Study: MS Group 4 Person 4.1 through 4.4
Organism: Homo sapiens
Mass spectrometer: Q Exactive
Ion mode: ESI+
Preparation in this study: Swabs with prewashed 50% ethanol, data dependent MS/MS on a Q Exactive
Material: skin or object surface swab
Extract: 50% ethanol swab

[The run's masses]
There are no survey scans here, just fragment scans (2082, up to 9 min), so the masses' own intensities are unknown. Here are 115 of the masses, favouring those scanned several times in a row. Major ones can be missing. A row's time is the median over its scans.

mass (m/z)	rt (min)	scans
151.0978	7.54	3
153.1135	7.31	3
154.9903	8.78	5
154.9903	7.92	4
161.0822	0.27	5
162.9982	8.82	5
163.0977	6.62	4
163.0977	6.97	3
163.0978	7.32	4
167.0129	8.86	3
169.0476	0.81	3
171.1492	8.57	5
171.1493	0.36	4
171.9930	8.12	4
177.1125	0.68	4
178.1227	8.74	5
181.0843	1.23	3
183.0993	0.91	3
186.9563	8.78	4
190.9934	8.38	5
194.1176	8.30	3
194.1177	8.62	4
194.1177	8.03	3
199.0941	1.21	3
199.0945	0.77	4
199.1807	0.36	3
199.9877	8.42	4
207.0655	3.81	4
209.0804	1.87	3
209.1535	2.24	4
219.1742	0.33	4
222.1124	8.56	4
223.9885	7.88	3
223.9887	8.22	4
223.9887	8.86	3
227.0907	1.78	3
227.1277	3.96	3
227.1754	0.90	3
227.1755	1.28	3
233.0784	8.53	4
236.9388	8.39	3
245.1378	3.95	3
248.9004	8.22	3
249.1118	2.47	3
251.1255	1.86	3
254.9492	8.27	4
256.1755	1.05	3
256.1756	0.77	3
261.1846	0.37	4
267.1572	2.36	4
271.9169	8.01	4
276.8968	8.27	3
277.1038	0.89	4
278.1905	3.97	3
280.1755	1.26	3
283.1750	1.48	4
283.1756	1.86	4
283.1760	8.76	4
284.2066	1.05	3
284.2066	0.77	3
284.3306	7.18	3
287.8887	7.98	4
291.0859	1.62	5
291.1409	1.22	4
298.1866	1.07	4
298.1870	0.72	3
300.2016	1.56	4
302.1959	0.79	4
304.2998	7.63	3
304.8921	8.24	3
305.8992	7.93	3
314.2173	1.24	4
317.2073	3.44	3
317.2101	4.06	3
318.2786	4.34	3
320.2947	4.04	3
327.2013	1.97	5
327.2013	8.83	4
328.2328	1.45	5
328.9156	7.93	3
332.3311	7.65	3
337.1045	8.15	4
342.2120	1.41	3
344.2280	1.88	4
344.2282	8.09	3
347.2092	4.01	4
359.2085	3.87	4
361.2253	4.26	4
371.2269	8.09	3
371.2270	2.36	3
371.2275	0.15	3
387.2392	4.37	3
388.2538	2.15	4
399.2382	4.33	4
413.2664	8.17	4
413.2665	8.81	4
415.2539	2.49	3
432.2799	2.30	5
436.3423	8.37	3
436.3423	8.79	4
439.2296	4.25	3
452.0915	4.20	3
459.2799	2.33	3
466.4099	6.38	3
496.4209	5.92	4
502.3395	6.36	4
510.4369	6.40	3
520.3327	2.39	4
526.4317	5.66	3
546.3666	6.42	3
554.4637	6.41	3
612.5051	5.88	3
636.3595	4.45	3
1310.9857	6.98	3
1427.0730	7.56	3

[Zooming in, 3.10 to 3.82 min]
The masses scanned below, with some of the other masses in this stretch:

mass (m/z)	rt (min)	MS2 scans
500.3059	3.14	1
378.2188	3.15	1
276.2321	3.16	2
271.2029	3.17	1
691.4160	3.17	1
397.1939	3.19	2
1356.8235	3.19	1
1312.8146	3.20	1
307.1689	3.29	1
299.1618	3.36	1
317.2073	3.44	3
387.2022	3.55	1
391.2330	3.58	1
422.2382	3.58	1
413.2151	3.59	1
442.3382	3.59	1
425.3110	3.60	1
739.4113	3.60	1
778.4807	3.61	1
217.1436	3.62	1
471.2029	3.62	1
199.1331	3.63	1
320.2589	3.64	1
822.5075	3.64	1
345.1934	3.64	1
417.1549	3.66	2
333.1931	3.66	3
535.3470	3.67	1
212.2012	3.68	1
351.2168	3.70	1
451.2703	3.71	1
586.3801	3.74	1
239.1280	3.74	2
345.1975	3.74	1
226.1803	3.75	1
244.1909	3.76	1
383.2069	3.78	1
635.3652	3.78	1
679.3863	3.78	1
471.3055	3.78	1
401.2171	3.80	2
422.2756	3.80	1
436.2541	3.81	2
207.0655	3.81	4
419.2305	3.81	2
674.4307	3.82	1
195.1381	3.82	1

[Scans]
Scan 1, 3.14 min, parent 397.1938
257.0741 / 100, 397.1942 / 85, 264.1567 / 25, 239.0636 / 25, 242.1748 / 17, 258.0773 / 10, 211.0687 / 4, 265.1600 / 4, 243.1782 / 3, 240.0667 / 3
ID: Ranked ion formulas (unconfirmed): C17H30N2NaO7+ 0.18. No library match.

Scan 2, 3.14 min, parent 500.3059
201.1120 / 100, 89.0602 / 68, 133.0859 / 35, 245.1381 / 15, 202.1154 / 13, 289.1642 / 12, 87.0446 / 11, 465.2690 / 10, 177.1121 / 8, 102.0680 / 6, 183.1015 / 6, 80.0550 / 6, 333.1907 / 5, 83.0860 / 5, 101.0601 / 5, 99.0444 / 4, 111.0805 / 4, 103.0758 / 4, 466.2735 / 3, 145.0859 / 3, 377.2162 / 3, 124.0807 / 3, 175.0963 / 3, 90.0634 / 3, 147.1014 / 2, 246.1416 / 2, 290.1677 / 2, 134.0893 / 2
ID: Likely formula C22H42O11 ([M+NH4]+, ion C22H46NO11+). (p = 0.94).
Fragment ions: 465.2690 C22H41O10+ (loss of H2O + NH3); 245.1381 C12H21O5+; 201.1120 C10H17O4+; 183.1015 C10H15O3+; 101.0601 C5H9O2+; 89.0602 C4H9O2+; 87.0446 C4H7O2+; 83.0860 C6H11+

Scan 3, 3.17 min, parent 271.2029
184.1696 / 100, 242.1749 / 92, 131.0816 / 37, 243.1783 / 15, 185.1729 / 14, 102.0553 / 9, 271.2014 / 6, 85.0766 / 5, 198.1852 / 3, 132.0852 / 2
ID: By mass alone: 131.0816 C5H11N2O2+, 102.0553 C4H8NO2+, 85.0766 C4H9N2+. Ranked ion formulas (unconfirmed): C14H27N2O3+ 0.33. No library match.

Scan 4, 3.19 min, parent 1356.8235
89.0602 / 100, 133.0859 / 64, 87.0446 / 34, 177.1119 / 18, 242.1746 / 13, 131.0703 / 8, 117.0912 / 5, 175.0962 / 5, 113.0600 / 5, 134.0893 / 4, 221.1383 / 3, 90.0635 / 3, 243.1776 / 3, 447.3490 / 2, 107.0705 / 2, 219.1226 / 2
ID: Ion formula probably C60H126NO31+. (p = 0.61).
Structure candidates for C60H122O31 [M+NH4]+, most likely first: OCCOCCOCCOCCOCCOCCOCCOCCOCCOCCOCCOCCOCCOCCOCCOCCOCCOCCOCCOCCOCCOCCOCCOCCOCCOCCOCCOCCOCCOCCO: 0.44; other: 0.56
Fragment ions: 242.1746 C13H24NO3+; 175.0962 C8H15O4+; 131.0703 C6H11O3+; 117.0912 C6H13O2+; 113.0600 C6H9O2+; 89.0602 C4H9O2+; 87.0446 C4H7O2+

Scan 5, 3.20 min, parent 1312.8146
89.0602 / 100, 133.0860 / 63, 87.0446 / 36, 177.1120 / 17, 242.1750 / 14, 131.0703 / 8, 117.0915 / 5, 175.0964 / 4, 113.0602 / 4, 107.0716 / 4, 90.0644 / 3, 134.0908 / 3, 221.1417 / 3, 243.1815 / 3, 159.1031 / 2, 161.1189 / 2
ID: By mass alone: 89.0602 C4H9O2+, 87.0446 C4H7O2+. Possible markers: 89.0602 (polyethylene glycol unit). Formula: undetermined. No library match.

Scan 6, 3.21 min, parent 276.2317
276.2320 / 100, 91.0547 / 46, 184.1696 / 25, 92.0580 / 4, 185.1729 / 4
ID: Likely formula C18H30NO ([M]+, ion C18H30NO+). (p = 0.95).
Structure candidates for C18H30NO [M]+, most likely first: CC(=O)CCCCCCC[N+](C)(C)Cc1ccccc1 (in silico): 0.21; other: 0.79
Fragment ions: 276.2320 precursor; 184.1696 C11H22NO+ (loss of C7H8); 91.0547 C7H7+

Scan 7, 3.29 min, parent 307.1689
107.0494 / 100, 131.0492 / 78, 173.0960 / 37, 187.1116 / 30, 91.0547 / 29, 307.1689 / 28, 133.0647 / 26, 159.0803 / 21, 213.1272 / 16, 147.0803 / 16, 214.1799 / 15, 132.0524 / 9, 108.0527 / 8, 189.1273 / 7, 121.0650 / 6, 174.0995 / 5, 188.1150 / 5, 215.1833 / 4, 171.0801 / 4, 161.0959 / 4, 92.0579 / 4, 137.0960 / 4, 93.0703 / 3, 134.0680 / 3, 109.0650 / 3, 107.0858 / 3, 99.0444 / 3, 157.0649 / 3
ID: Composition C21H23O2+; not identified further. (p = 0.98).
Fragment ions: 307.1689 precursor; 213.1272 C15H17O+ (loss of C6H6O); 189.1273 C13H17O+; 187.1116 C13H15O+; 173.0960 C12H13O+; 159.0803 C11H11O+; 147.0803 C10H11O+; 133.0647 C9H9O+; 131.0492 C9H7O+; 121.0650 C8H9O+; 107.0494 C7H7O+; 91.0547 C7H7+

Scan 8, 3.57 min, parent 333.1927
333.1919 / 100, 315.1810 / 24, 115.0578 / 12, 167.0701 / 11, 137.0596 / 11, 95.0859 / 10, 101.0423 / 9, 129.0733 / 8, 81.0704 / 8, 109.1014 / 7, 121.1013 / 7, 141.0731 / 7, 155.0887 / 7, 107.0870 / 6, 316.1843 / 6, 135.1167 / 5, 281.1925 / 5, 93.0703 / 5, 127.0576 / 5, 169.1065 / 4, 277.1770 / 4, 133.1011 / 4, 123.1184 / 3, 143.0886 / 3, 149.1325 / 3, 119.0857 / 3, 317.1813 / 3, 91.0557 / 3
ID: By mass alone: 149.1325 C11H17+, 135.1167 C10H15+, 121.1013 C9H13+, 119.0857 C9H11+, 109.1014 C8H13+, 95.0859 C7H11+, 93.0703 C7H9+, 81.0704 C6H9+. Formula: undetermined. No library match.

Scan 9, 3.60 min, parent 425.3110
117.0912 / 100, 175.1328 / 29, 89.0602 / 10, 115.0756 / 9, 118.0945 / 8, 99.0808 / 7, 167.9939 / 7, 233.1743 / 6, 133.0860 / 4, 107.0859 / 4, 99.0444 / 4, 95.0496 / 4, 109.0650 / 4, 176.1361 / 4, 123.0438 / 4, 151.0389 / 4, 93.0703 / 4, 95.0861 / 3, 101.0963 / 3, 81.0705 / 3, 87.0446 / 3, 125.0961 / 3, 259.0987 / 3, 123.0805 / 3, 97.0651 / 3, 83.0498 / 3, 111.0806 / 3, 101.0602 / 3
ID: [M+H]+ of C21H44O8; probably PPG (7), CC(O)COC(C)COC(C)COC(C)COC(C)COC(C)COC(C)CO or a near isomer. (p = 0.78).
Structure candidates for C21H44O8 [M+H]+, most likely first: PPG (7), CC(O)COC(C)COC(C)COC(C)COC(C)COC(C)COC(C)CO: 0.34; OCCCOCCCOCCCOCCCOCCCOCCCOCCCO: 0.05; CC(O)COCC(C)OCC(C)OCC(C)OCC(C)OCC(C)OCC(C)O: 0.04; other: 0.57
Fragment ions: 233.1743 C12H25O4+; 175.1328 C9H19O3+; 117.0912 C6H13O2+; 115.0756 C6H11O2+; 107.0859 C8H11+; 99.0808 C6H11O+; 99.0444 C5H7O2+; 89.0602 C4H9O2+

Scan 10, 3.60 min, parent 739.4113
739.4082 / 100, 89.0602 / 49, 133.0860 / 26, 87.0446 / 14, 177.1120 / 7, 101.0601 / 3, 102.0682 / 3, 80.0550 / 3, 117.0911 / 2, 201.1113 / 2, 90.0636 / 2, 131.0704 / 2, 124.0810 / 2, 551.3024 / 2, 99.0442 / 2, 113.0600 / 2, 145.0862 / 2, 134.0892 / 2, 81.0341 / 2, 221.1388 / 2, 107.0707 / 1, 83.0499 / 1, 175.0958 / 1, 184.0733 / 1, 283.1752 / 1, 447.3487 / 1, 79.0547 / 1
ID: Ion formula probably C33H64NaO16+. This ion alone may not settle the call. (p = 0.55).
Fragment ions: 739.4082 precursor; 131.0704 C6H11O3+; 117.0911 C6H13O2+; 101.0601 C5H9O2+; 89.0602 C4H9O2+; 87.0446 C4H7O2+

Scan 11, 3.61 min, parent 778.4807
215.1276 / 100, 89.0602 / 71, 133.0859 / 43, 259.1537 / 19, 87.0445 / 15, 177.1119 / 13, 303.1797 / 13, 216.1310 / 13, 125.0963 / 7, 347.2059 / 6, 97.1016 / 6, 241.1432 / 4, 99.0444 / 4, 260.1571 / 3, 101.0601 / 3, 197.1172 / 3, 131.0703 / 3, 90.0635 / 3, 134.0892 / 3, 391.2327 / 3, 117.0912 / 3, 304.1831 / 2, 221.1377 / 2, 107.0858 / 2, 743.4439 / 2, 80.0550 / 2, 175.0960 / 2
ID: Likely formula C35H68O17 ([M+NH4]+, ion C35H72NO17+). (p = 0.96).
Structure candidates for C35H68O17 [M+NH4]+, most likely first: O=C(O)CCCCCCCC(=O)OCCOCCOCCOCCOCCOCCOCCOCCOCCOCCOCCOCCOCCO (in silico): 0.22; other: 0.78
Fragment ions: 347.2059 C17H31O7+; 303.1797 C15H27O6+; 259.1537 C13H23O5+; 241.1432 C13H21O4+; 215.1276 C11H19O4+; 125.0963 C8H13O+; 97.1016 C7H13+; 89.0602 C4H9O2+; 87.0445 C4H7O2+

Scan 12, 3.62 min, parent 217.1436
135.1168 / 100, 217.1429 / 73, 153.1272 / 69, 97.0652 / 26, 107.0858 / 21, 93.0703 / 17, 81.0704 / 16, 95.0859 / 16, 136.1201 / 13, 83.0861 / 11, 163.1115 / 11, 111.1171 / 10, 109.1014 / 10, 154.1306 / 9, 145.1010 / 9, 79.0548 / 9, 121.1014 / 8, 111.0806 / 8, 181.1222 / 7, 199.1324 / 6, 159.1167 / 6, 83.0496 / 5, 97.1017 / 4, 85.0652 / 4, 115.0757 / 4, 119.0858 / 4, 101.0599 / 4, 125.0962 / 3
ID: Composition C11H21O4+; not identified further. (p = 1.00).
Fragment ions: 217.1429 precursor; 199.1324 C11H19O3+ (loss of H2O); 181.1222 C11H17O2+ (loss of 2 H2O); 163.1115 C11H15O+ (loss of 3 H2O); 153.1272 C10H17O+ (loss of CH2O2 + H2O); 145.1010 C11H13+; 135.1168 C10H15+; 121.1014 C9H13+; 111.1171 C8H15+; 111.0806 C7H11O+; 109.1014 C8H13+; 107.0858 C8H11+; 97.1017 C7H13+; 97.0652 C6H9O+; 95.0859 C7H11+; 93.0703 C7H9+; 85.0652 C5H9O+; 83.0861 C6H11+; 83.0496 C5H7O+; 81.0704 C6H9+; 79.0548 C6H7+

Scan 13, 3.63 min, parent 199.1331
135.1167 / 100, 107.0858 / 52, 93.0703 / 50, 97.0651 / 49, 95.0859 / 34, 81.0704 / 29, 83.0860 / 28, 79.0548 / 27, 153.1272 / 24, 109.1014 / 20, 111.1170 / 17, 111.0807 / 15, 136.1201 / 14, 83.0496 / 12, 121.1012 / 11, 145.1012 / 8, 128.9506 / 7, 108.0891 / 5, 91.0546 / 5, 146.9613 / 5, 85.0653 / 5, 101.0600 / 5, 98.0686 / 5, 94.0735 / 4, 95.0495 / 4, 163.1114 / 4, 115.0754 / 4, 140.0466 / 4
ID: Composition C11H19O3+; not identified further. (p = 1.00).
Fragment ions: 163.1114 C11H15O+ (loss of 2 H2O); 153.1272 C10H17O+ (loss of CH2O2); 145.1012 C11H13+ (loss of 3 H2O); 135.1167 C10H15+ (loss of CH2O2 + H2O); 121.1012 C9H13+ (loss of C2H6O3); 115.0754 C6H11O2+ (loss of C5H8O); 111.1170 C8H15+ (loss of C3H4O3); 111.0807 C7H11O+ (loss of C4H8O2); 109.1014 C8H13+ (loss of C3H6O3); 107.0858 C8H11+ (loss of C3H8O3); 101.0600 C5H9O2+ (loss of C6H10O); 97.0651 C6H9O+; 95.0859 C7H11+; 95.0495 C6H7O+; 93.0703 C7H9+; 91.0546 C7H7+; 85.0653 C5H9O+; 83.0860 C6H11+; 83.0496 C5H7O+; 81.0704 C6H9+; 79.0548 C6H7+

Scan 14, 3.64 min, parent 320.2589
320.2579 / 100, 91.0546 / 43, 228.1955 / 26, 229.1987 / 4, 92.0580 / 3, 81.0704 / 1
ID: Likely formula C20H34NO2 ([M]+, ion C20H34NO2+). (p = 0.94).
Structure candidates for C20H34NO2 [M]+, most likely first: C[N+](C)(CCCCCCCCCCC(=O)O)Cc1ccccc1 (in silico): 0.21; other: 0.79
Fragment ions: 320.2579 precursor; 228.1955 C13H26NO2+ (loss of C7H8); 91.0546 C7H7+

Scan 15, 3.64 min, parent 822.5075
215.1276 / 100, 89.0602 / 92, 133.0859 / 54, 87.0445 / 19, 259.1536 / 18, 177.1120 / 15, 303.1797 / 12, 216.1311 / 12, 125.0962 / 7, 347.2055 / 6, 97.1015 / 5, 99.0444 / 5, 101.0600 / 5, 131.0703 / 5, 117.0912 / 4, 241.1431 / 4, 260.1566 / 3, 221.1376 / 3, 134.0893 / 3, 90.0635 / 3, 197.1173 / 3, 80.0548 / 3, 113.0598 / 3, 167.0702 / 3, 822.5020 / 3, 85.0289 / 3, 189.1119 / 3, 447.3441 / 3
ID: Likely formula C37H72O18 ([M+NH4]+, ion C37H76NO18+). (p = 0.92).
Structure candidates for C37H72O18 [M+NH4]+, most likely first: O=C(O)CCCCCCCC(=O)OCCOCCOCCOCCOCCOCCOCCOCCOCCOCCOCCOCCOCCOCCO (in silico): 0.17; other: 0.83
Fragment ions: 822.5020 precursor; 347.2055 C17H31O7+; 303.1797 C15H27O6+; 259.1536 C13H23O5+; 215.1276 C11H19O4+; 131.0703 C6H11O3+; 125.0962 C8H13O+; 117.0912 C6H13O2+; 101.0600 C5H9O2+; 99.0444 C5H7O2+; 97.1015 C7H13+; 89.0602 C4H9O2+; 87.0445 C4H7O2+

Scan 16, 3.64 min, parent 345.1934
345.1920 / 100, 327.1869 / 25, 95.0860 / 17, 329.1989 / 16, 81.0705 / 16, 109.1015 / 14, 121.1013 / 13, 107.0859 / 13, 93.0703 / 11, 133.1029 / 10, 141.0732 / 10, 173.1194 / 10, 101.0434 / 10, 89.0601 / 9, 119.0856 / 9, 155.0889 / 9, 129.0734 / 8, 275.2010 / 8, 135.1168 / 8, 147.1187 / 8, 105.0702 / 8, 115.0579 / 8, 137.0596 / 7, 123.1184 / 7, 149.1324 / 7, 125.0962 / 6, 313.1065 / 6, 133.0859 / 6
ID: By mass alone: 149.1324 C11H17+, 135.1168 C10H15+, 125.0962 C8H13O+, 121.1013 C9H13+, 119.0856 C9H11+, 109.1015 C8H13+, 107.0859 C8H11+, 105.0702 C8H9+, 95.0860 C7H11+, 93.0703 C7H9+, 89.0601 C4H9O2+, 81.0705 C6H9+. Possible markers: 89.0601 (polyethylene glycol unit). Formula: undetermined. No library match.

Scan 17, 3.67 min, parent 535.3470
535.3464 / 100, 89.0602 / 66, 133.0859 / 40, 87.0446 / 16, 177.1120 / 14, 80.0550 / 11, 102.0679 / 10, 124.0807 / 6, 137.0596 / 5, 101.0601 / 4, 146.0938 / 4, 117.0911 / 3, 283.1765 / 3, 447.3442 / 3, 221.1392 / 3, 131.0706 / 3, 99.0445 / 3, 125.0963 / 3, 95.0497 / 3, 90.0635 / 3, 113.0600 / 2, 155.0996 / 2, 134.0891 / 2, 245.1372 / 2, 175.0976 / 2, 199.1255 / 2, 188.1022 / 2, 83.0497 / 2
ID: Ranked ion formulas (unconfirmed): C27H51O10+ 0.75. Top candidate: [M+H]+ of C27H50O10. Under C27H51O10+: assigned ions: 283.1765 C12H27O7+, 221.1392 C10H21O5+, 137.0596 C8H9O2+, 131.0706 C6H11O3+, 117.0911 C6H13O2+, 101.0601 C5H9O2+, 99.0445 C5H7O2+, 89.0602 C4H9O2+, 87.0446 C4H7O2+. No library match.

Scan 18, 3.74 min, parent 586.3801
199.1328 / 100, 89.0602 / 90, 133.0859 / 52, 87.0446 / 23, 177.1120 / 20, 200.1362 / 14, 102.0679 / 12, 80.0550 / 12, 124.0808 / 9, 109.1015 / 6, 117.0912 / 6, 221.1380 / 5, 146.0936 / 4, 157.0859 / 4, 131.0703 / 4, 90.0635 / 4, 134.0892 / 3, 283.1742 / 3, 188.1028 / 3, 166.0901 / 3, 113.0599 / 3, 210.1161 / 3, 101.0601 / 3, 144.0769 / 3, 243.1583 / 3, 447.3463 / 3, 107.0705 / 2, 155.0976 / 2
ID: Likely formula C27H52O12 ([M+NH4]+, ion C27H56NO12+). A better scan would help confirm this. (p = 0.75).
Fragment ions: 221.1380 C10H21O5+; 199.1328 C11H19O3+; 117.0912 C6H13O2+; 109.1015 C8H13+; 89.0602 C4H9O2+; 87.0446 C4H7O2+

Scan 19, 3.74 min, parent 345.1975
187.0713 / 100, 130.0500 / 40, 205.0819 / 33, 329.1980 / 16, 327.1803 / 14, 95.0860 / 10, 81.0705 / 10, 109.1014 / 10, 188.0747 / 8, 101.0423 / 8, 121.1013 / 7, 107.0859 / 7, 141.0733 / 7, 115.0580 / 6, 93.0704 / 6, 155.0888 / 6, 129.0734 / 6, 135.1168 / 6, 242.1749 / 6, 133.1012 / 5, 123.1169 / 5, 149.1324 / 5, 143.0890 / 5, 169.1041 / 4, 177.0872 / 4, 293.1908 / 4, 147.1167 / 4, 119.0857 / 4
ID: By mass alone: 135.1168 C10H15+, 130.0500 C5H8NO3+, 121.1013 C9H13+, 109.1014 C8H13+, 107.0859 C8H11+, 95.0860 C7H11+, 93.0704 C7H9+, 81.0705 C6H9+. Formula: undetermined. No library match.

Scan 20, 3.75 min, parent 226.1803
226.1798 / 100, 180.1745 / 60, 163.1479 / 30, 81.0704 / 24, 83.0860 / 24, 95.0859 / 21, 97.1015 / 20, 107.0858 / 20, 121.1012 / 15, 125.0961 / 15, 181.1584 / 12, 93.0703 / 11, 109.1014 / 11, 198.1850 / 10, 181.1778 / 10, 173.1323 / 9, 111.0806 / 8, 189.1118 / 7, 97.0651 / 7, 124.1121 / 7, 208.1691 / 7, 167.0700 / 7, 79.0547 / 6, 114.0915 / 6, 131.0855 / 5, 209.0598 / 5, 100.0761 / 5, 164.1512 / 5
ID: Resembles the [M+H-H2O]+ spectrum of Brassylic acid (O=C(O)CCCCCCCCCCCC(=O)O, m/z 227.1642); the precursor differs by +HN -O. That gives C13H24NO2+. Reads as O replaced by NH (such as acid to amide). Treat the relationship as a lead only.
Fragment ions: 226.1798 precursor; 208.1691 C13H22NO+ (loss of H2O); 181.1584 C12H21O+ (loss of CH3NO); 180.1745 C12H22N+ (loss of CH2O2); 173.1323 C13H17+ (loss of 2 H2O + NH3); 163.1479 C12H19+ (loss of CH5NO2); 131.0855 C10H11+; 125.0961 C8H13O+; 124.1121 C8H14N+; 121.1012 C9H13+; 114.0915 C6H12NO+; 111.0806 C7H11O+; 109.1014 C8H13+; 107.0858 C8H11+; 100.0761 C5H10NO+; 97.1015 C7H13+; 97.0651 C6H9O+; 95.0859 C7H11+; 93.0703 C7H9+; 83.0860 C6H11+; 81.0704 C6H9+; 79.0547 C6H7+

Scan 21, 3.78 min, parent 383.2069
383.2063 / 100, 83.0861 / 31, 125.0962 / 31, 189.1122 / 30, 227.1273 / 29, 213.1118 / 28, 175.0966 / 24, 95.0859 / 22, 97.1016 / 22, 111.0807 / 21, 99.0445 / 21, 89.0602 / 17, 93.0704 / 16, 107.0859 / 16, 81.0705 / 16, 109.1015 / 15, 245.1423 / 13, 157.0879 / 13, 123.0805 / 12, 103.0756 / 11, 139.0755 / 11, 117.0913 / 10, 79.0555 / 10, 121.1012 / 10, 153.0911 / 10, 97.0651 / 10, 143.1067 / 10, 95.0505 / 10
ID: The ion is best explained as C20H31O7+.
Fragment ions: 383.2063 precursor; 227.1273 C12H19O4+; 213.1118 C11H17O4+; 189.1122 C9H17O4+; 175.0966 C8H15O4+; 153.0911 C9H13O2+; 143.1067 C8H15O2+; 139.0755 C8H11O2+; 125.0962 C8H13O+; 123.0805 C8H11O+; 121.1012 C9H13+; 117.0913 C6H13O2+; 111.0807 C7H11O+; 109.1015 C8H13+; 107.0859 C8H11+; 103.0756 C5H11O2+; 99.0445 C5H7O2+; 97.1016 C7H13+; 97.0651 C6H9O+; 95.0859 C7H11+; 93.0704 C7H9+; 89.0602 C4H9O2+; 83.0861 C6H11+; 81.0705 C6H9+

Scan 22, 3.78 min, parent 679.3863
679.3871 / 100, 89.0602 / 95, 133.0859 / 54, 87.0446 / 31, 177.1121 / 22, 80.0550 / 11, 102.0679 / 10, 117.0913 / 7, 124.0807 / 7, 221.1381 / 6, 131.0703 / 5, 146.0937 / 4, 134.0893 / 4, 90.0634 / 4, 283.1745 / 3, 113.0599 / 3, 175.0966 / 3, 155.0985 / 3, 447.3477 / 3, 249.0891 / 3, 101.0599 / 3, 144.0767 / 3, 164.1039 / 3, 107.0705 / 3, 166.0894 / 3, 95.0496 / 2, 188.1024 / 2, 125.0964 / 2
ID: Likely formula C31H60O14 ([M+Na]+, ion C31H60NaO14+). This ion alone may not settle the call. (p = 0.70).
Fragment ions: 679.3871 precursor; 221.1381 C10H21O5+; 131.0703 C6H11O3+; 117.0913 C6H13O2+; 89.0602 C4H9O2+; 87.0446 C4H7O2+

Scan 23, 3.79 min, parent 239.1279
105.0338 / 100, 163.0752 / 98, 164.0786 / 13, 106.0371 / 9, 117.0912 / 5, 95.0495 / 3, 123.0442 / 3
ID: Likely formula C13H18O4 ([M+H]+, ion C13H19O4+). (p = 0.97).
Fragment ions: 163.0752 C10H11O2+ (loss of C3H8O2); 117.0912 C6H13O2+; 105.0338 C7H5O+

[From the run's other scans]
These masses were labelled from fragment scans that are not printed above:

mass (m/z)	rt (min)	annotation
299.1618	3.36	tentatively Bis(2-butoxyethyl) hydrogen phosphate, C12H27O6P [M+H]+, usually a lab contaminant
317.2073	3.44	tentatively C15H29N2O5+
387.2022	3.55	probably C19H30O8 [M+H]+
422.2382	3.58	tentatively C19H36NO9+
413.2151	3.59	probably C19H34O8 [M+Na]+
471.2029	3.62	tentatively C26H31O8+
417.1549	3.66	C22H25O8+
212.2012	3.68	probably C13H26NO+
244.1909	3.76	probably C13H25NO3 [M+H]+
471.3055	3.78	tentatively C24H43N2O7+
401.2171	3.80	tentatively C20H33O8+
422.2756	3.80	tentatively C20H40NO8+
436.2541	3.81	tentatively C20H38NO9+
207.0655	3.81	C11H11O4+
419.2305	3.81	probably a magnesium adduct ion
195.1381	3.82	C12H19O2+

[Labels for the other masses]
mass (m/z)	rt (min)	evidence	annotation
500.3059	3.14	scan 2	probably C22H42O11 [M+NH4]+
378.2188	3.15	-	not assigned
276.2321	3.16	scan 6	probably C18H30NO [M]+
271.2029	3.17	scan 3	not assigned
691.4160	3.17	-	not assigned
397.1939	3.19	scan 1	not assigned
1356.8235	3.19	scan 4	tentatively C60H126NO31+
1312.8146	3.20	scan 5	not assigned
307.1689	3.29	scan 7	C21H23O2+
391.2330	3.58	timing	probably [M+H]+ of the molecule that gives 413.2151 (C19H34O8)
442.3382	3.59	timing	probably [M+NH4]+ of the molecule that gives 425.3110 (likely PPG (7) or an isomer), usually a lab contaminant
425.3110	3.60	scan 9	likely PPG (7) or an isomer, C21H44O8 [M+H]+, usually a lab contaminant
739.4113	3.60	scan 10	tentatively C33H64NaO16+
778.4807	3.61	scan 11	probably C35H68O17 [M+NH4]+
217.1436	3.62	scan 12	C11H21O4+
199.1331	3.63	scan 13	C11H19O3+
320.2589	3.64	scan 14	probably C20H34NO2 [M]+
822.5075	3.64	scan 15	probably C37H72O18 [M+NH4]+
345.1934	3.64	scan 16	not assigned
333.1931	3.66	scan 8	not assigned
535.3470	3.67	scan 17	not assigned
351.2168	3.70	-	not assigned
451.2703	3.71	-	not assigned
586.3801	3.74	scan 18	probably C27H52O12 [M+NH4]+
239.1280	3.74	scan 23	probably C13H18O4 [M+H]+
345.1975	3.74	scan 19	not assigned
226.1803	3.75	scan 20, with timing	probably [M+H-H2O]+ of the molecule that gives 244.1909 (C13H25NO3)
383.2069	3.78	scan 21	C20H31O7+
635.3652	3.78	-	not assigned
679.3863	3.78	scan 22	probably C31H60O14 [M+Na]+
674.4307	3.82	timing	probably [M+NH4]+ of the molecule that gives 679.3863 (C31H60O14)

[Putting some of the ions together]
- At 3.59 min, 2 masses probably come from one molecule, C19H34O8: 413.2151 [M+Na]+ and 391.2330 [M+H]+.
- At 3.60 min, 2 masses probably come from one molecule, likely PPG (7) or an isomer (C21H44O8), usually a lab contaminant: 425.3110 [M+H]+ and 442.3382 [M+NH4]+.
- At 3.76 min, 2 masses probably come from one molecule, C13H25NO3: 244.1909 [M+H]+ and 226.1803 [M+H-H2O]+.
- At 3.78 min, 2 masses probably come from one molecule, C31H60O14: 679.3863 [M+Na]+ and 674.4307 [M+NH4]+.